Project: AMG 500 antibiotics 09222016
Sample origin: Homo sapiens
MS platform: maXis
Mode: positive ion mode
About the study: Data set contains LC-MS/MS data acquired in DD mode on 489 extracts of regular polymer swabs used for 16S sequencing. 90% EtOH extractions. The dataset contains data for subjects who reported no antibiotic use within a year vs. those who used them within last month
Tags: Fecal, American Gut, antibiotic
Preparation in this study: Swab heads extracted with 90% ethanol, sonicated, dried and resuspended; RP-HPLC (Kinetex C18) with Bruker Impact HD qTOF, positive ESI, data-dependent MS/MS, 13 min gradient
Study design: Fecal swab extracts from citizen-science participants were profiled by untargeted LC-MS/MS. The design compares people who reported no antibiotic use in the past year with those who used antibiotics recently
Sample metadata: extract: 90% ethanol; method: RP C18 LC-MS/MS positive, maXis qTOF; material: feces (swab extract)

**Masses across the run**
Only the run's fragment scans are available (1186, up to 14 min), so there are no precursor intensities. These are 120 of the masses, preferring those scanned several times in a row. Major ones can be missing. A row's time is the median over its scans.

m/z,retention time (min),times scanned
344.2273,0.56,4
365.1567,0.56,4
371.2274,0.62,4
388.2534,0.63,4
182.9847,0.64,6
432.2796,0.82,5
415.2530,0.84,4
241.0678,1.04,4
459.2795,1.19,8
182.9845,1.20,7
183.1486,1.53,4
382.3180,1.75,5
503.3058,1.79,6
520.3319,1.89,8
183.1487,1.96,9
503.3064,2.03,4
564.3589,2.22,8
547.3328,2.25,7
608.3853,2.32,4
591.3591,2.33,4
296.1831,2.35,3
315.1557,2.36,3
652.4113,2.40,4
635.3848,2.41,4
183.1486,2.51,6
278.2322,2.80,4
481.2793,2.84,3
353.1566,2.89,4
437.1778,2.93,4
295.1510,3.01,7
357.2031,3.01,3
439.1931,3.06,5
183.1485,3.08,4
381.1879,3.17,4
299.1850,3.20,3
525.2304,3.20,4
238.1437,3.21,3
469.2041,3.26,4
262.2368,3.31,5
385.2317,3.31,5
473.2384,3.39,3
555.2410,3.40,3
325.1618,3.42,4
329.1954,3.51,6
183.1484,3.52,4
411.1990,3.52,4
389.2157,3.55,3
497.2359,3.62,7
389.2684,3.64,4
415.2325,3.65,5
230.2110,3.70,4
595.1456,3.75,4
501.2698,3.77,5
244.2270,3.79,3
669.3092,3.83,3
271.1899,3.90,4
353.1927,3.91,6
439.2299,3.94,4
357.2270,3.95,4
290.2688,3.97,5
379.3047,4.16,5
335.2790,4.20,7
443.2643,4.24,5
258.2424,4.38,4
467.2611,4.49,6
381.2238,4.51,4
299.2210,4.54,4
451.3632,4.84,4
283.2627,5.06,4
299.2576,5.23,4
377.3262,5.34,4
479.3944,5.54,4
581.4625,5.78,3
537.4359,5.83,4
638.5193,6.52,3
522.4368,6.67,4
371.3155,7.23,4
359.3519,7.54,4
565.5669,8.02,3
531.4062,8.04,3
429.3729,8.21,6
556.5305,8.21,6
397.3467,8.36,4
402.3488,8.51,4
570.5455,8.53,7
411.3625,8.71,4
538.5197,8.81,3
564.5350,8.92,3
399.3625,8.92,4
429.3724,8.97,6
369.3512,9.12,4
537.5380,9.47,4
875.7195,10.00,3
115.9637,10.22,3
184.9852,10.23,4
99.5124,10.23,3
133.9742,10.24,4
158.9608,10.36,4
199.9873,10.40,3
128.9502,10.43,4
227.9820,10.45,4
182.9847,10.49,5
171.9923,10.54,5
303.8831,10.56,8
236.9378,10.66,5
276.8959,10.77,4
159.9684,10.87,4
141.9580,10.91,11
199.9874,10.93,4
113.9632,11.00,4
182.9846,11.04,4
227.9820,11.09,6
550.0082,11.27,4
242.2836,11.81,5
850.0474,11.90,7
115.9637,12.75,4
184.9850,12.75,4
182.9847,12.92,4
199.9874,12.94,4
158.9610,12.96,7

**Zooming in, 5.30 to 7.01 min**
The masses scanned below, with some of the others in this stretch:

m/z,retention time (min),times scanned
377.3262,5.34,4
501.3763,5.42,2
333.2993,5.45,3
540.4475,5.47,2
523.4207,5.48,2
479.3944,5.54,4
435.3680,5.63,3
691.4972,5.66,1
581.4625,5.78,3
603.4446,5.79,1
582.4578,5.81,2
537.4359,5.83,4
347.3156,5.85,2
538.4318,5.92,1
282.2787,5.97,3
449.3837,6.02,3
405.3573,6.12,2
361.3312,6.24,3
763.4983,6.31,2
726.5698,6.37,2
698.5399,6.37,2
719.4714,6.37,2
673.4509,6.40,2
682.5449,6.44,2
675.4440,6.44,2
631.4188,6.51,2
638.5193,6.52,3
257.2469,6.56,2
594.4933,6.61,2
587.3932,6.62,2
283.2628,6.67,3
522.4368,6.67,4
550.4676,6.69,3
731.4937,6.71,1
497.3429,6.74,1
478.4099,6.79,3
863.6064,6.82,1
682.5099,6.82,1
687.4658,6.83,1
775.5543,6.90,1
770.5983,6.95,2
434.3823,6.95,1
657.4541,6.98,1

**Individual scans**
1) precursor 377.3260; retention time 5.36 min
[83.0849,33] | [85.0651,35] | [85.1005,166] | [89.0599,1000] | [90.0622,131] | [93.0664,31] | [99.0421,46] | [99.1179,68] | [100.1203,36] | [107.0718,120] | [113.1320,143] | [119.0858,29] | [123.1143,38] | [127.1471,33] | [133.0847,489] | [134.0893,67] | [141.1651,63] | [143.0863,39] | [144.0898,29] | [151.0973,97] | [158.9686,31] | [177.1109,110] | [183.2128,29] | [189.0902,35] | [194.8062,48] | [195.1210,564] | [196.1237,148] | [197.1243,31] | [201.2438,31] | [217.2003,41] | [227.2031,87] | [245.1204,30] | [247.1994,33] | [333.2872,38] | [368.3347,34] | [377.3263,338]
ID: Composition C21H45O5+; not identified further. A better scan would help confirm this.

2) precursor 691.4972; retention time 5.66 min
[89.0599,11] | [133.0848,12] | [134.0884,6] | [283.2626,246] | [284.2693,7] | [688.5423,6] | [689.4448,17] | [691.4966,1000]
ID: Best ion formula, uncertain: C35H72NaO11+. This ion alone may not settle the call. Confidence 0.55.
Annotated peaks:
- 691.4966 precursor
- 283.2626 C18H35O2+
- 133.0848 C6H13O3+
- 89.0599 C4H9O2+

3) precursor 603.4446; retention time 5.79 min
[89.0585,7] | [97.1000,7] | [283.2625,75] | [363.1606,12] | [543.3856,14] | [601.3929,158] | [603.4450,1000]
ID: Best ion formula, uncertain: C31H64NaO9+. This ion alone may not settle the call.

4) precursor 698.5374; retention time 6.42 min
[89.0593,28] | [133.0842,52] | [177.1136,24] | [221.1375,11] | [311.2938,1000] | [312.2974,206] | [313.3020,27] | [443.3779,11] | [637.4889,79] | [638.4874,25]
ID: [M+NH4]+ of C36H72O11; a weak lead is CCCCCCCCCCCCCCCCCC(=O)OCCOCCOCCOCCOCCOCCOCCOCCOCCO or something close to it. Confidence 0.70. Likely class: Fatty Acyls.
Annotated peaks:
- 637.4889 C34H69O10+ (C2H7NO lost)
- 311.2938 C20H39O2+

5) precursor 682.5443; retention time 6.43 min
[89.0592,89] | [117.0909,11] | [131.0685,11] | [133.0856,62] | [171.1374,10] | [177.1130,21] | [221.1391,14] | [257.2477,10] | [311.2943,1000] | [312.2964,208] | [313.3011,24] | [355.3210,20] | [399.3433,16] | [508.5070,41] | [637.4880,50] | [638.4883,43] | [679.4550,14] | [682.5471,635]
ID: [M+NH4]+ of C36H72O10; a weak lead is CCCCCCCCCCCCCCCCCC(=O)OCCOCCOCCOCCOCCOCCOCCOCCOCC or something close to it. Confidence 0.68. Likely class: Fatty Acyls.
Annotated peaks:
- 682.5471 precursor
- 637.4880 C34H69O10+ (C2H7N lost)
- 508.5070 C33H66NO2+
- 311.2943 C20H39O2+

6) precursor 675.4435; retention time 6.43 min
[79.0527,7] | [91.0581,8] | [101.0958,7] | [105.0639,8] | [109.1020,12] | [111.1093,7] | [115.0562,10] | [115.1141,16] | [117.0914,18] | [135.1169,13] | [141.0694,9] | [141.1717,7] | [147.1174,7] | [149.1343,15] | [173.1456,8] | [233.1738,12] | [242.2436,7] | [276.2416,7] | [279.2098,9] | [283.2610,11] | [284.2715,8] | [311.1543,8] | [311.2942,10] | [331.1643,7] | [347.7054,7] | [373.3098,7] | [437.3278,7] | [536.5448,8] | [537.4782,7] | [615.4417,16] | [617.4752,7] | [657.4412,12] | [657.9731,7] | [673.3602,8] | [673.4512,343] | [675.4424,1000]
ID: Best ion formula, uncertain: C34H68KO10+. This ion alone may not settle the call.

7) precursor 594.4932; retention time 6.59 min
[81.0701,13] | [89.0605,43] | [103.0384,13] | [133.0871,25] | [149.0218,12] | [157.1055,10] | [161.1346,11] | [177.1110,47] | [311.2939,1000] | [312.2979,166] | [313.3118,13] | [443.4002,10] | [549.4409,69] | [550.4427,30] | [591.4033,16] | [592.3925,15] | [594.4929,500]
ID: [M+NH4]+ of C32H64O8; a weak lead is CCCCCCCCCCCCCCCCCC(=O)OCCOCCOCCOCCOCCOCCOCC or something close to it. Confidence 0.62. Likely class: Fatty Acyls.
Annotated peaks:
- 594.4929 precursor
- 311.2939 C20H39O2+

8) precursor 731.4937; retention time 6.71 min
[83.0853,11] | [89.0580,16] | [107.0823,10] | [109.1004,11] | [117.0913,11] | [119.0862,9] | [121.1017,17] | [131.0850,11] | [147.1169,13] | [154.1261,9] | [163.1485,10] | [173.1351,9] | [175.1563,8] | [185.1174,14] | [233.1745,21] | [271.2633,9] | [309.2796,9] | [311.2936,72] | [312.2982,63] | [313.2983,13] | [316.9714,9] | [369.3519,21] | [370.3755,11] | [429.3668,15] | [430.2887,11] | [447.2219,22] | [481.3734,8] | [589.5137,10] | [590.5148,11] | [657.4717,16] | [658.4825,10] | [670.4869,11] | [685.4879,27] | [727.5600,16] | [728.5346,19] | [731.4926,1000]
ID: Best ion formula, uncertain: C37H72NaO12+. This ion alone may not settle the call. Confidence 0.58.
Annotated peaks:
- 731.4926 precursor
- 685.4879 C36H70NaO10+ (CH2O2 lost)
- 481.3734 C25H53O8+
- 447.2219 C19H36NaO10+
- 369.3519 C27H45+
- 311.2936 C20H39O2+
- 309.2796 C20H37O2+
- 271.2633 C17H35O2+
- 233.1745 C12H25O4+
- 185.1174 C10H17O3+
- 163.1485 C12H19+
- 147.1169 C11H15+
- 131.0850 C10H11+
- 121.1017 C9H13+
- 119.0862 C9H11+
- 117.0913 C6H13O2+
- 109.1004 C8H13+
- 83.0853 C6H11+

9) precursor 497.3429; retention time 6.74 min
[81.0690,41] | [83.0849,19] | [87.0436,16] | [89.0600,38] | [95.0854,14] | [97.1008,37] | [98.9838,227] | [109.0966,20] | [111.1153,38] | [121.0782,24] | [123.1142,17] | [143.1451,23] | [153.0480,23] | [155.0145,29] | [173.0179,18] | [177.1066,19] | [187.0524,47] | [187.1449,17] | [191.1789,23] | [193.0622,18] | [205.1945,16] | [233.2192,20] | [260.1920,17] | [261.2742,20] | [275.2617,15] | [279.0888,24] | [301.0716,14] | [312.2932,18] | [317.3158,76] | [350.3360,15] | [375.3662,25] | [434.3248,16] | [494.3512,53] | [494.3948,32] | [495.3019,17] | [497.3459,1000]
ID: Small ions: 97.1008 C7H13+, 95.0854 C7H11+, 89.0600 C4H9O2+, 87.0436 C4H7O2+, 83.0849 C6H11+. No confident formula. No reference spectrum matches.

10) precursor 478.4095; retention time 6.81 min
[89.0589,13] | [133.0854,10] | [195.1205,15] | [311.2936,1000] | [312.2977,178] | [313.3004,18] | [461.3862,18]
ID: Composition C26H56NO6+; not identified further. Some main peaks are unassigned, so the spectrum may be mixed.

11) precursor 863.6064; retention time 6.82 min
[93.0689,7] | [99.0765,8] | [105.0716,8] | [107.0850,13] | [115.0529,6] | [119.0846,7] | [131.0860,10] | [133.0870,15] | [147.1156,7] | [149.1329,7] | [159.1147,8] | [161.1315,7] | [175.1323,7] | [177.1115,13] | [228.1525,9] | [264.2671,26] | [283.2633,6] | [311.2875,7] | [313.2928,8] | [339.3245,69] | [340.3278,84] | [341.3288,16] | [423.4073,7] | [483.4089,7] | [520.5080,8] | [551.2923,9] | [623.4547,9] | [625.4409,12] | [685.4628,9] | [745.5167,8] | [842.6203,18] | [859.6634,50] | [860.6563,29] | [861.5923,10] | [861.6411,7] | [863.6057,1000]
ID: Small ions: 149.1329 C11H17+, 131.0860 C10H11+, 119.0846 C9H11+, 107.0850 C8H11+. No confident formula. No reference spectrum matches.

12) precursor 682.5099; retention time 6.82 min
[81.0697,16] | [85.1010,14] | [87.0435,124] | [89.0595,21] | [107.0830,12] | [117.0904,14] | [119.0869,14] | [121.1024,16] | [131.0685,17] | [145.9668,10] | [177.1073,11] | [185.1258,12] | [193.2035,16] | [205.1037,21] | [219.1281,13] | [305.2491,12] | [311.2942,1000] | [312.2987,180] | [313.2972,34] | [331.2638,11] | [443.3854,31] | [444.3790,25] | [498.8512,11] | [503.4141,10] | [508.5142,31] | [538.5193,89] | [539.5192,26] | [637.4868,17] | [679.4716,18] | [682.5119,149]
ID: Best ion formula, uncertain: C35H72NO11+. Confidence 0.50.
Possible structures for C35H68O11 [M+NH4]+ (probability):
- CCCCCCCCCCCCCCCCCC(=O)OCCOCCOCCOCCOCCOCCOCCOCC(=O)OC (12%)
- CCCCCCCCCCCCCCCCCC(=O)OCCOCCOCCOCCOCCOCCOCCOCCC(=O)O (6%)
- CCCCCCCCCCCCCCCCCC(=O)OCCOCCOCCOCCOCCOCCOCCOCCOC=O (in silico) (5%)
- not listed (77%)
Annotated peaks:
- 682.5119 precursor
- 311.2942 C20H39O2+
- 87.0435 C4H7O2+

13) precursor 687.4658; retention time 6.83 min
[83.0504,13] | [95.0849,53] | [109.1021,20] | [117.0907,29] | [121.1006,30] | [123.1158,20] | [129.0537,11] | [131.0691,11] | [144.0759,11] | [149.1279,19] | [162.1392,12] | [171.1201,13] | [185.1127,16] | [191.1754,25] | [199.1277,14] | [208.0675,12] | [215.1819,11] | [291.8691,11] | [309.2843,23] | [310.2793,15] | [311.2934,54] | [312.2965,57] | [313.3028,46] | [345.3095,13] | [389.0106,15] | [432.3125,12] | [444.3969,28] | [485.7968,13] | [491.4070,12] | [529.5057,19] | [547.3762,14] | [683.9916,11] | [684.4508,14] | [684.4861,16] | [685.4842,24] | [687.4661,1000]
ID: Best ion formula, uncertain: C35H68NaO11+. This ion alone may not settle the call.

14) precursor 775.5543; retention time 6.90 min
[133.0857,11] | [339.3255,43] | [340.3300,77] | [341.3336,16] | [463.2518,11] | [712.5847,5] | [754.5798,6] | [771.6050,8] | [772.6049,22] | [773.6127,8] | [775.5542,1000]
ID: C40H80NaO12+; most likely C40H80O12 as [M+Na]+. No structure assigned.

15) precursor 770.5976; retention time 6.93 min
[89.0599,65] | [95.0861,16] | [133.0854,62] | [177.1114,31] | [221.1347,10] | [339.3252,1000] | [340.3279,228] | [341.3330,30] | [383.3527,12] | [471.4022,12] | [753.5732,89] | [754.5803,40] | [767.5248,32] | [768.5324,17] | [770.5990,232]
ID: Appears at about the same time as scan 14, and the two masses fit one molecule, C40H80O12, as [M+Na]+ there and [M+NH4]+ here. So this ion is probably C40H84NO12+.
Possible structures for C40H80O12 [M+NH4]+ (probability):
- CCCCCCCCCCCCCCCCCCCC(=O)OCCOCCOCCOCCOCCOCCOCCOCCOCCOCCO (in silico) (14%)
- CCCCCCCCC=CCCCCCCCCOCCOCCOCCOCCOCCOCCOCCOCCOCCOCCOCCO (in silico) (3%)
- not listed (83%)
Annotated peaks:
- 770.5990 precursor
- 753.5732 C40H81O12+ (NH3 lost)
- 339.3252 C22H43O2+
- 133.0854 C6H13O3+
- 89.0599 C4H9O2+

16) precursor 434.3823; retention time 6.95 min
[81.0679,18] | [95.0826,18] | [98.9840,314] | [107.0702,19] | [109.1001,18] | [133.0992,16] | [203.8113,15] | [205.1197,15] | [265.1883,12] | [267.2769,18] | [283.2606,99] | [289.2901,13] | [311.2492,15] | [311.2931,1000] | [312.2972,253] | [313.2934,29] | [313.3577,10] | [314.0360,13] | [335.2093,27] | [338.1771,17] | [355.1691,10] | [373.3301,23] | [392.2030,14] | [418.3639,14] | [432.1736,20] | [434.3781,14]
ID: Composition C24H52NO5+; not identified further. Some main peaks are unassigned, so the spectrum may be mixed.

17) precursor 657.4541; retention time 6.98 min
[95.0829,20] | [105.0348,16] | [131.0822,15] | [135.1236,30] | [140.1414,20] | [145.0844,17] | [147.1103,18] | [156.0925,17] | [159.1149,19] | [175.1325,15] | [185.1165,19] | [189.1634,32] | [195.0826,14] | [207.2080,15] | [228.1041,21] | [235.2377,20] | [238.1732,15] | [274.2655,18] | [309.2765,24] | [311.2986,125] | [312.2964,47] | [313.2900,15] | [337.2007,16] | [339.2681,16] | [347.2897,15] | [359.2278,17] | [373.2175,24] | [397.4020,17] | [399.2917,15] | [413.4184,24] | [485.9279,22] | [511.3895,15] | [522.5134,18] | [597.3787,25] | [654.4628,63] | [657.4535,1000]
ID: Composition C34H66NaO10+; not identified further. A better scan would help confirm this.

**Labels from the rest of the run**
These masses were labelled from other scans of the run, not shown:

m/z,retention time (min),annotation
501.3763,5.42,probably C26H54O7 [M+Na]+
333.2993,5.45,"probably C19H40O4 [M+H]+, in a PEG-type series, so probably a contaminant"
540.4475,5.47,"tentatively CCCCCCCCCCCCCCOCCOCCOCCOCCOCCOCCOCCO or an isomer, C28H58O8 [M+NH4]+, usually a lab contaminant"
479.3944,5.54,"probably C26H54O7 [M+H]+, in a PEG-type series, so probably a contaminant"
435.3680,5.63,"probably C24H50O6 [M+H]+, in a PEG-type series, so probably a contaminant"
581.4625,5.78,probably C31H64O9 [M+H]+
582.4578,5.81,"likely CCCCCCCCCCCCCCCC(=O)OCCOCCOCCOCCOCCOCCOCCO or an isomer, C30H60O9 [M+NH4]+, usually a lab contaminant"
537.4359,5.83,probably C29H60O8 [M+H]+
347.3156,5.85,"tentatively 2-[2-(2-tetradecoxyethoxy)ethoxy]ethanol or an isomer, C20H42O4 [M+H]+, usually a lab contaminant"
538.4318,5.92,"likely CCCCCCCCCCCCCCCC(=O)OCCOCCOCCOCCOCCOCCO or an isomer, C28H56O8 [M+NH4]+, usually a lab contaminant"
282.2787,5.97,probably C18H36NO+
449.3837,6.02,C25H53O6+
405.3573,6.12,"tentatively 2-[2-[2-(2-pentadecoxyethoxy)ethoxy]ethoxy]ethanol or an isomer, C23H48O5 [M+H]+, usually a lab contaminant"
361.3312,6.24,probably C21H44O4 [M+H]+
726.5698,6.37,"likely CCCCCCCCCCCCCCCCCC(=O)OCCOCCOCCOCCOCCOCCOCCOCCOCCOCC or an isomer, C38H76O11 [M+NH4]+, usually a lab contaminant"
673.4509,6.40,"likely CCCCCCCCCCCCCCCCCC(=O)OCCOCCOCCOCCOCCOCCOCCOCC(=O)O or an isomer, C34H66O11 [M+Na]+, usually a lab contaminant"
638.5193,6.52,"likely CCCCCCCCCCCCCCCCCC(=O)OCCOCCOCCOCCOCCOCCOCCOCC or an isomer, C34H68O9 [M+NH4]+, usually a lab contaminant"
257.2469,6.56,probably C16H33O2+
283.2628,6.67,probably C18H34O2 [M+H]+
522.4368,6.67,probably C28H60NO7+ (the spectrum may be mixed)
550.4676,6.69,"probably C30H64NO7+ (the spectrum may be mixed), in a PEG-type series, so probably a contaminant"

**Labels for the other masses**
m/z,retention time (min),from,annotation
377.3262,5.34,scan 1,"probably C21H45O5+, in a PEG-type series, so probably a contaminant"
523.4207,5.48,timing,"probably [M+H]+ of the molecule that gives 540.4475 (tentatively CCCCCCCCCCCCCCOCCOCCOCCOCCOCCOCCOCCO or an isomer), usually a lab contaminant"
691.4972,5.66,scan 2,tentatively C35H72NaO11+
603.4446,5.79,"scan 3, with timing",probably [M+Na]+ of the molecule that gives 581.4625 (C31H64O9)
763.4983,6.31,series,"likely a PEG-type polymer or detergent, in a series with steps of C2H4O"
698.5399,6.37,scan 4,"tentatively CCCCCCCCCCCCCCCCCC(=O)OCCOCCOCCOCCOCCOCCOCCOCCOCCO or an isomer, C36H72O11 [M+NH4]+, usually a lab contaminant"
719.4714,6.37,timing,"probably [M+K]+ of the molecule that gives 698.5399 (C36H72O11), usually a lab contaminant"
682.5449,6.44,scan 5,"tentatively CCCCCCCCCCCCCCCCCC(=O)OCCOCCOCCOCCOCCOCCOCCOCCOCC or an isomer, C36H72O10 [M+NH4]+, usually a lab contaminant"
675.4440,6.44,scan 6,"tentatively C34H68KO10+, in a PEG-type series, so probably a contaminant"
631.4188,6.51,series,"likely a PEG-type polymer or detergent, in a series with steps of C2H4O"
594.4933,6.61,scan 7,"tentatively CCCCCCCCCCCCCCCCCC(=O)OCCOCCOCCOCCOCCOCCOCC or an isomer, C32H64O8 [M+NH4]+, usually a lab contaminant"
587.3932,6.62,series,"likely a PEG-type polymer or detergent, in a series with steps of C2H4O"
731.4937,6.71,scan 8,tentatively C37H72NaO12+
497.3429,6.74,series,"likely a PEG-type polymer or detergent, in a series with steps of C2H4O"
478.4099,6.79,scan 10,probably C26H56NO6+ (the spectrum may be mixed)
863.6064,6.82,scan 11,unlabelled
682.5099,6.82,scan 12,tentatively C35H72NO11+
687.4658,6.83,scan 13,tentatively C35H68NaO11+
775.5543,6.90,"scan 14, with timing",probably [M+Na]+ of the molecule that gives 770.5983 (C40H80O12)
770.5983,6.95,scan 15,probably C40H80O12 [M+NH4]+
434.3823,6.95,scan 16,probably C24H52NO5+ (the spectrum may be mixed)
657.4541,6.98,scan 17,probably C34H66NaO10+

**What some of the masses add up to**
- At 5.47 min, 2 masses probably come from one molecule, tentatively CCCCCCCCCCCCCCOCCOCCOCCOCCOCCOCCOCCO or an isomer (C28H58O8), usually a lab contaminant: 540.4475 [M+NH4]+ and 523.4207 [M+H]+.
- At 5.78 min, 2 masses probably come from one molecule, C31H64O9: 581.4625 [M+H]+ and 603.4446 [M+Na]+.
- At 6.37 min, 2 masses probably come from one molecule, tentatively CCCCCCCCCCCCCCCCCC(=O)OCCOCCOCCOCCOCCOCCOCCOCCOCCO or an isomer (C36H72O11), usually a lab contaminant: 698.5399 [M+NH4]+ and 719.4714 [M+K]+.
- At 6.95 min, 2 masses probably come from one molecule, C40H80O12: 770.5983 [M+NH4]+ and 775.5543 [M+Na]+.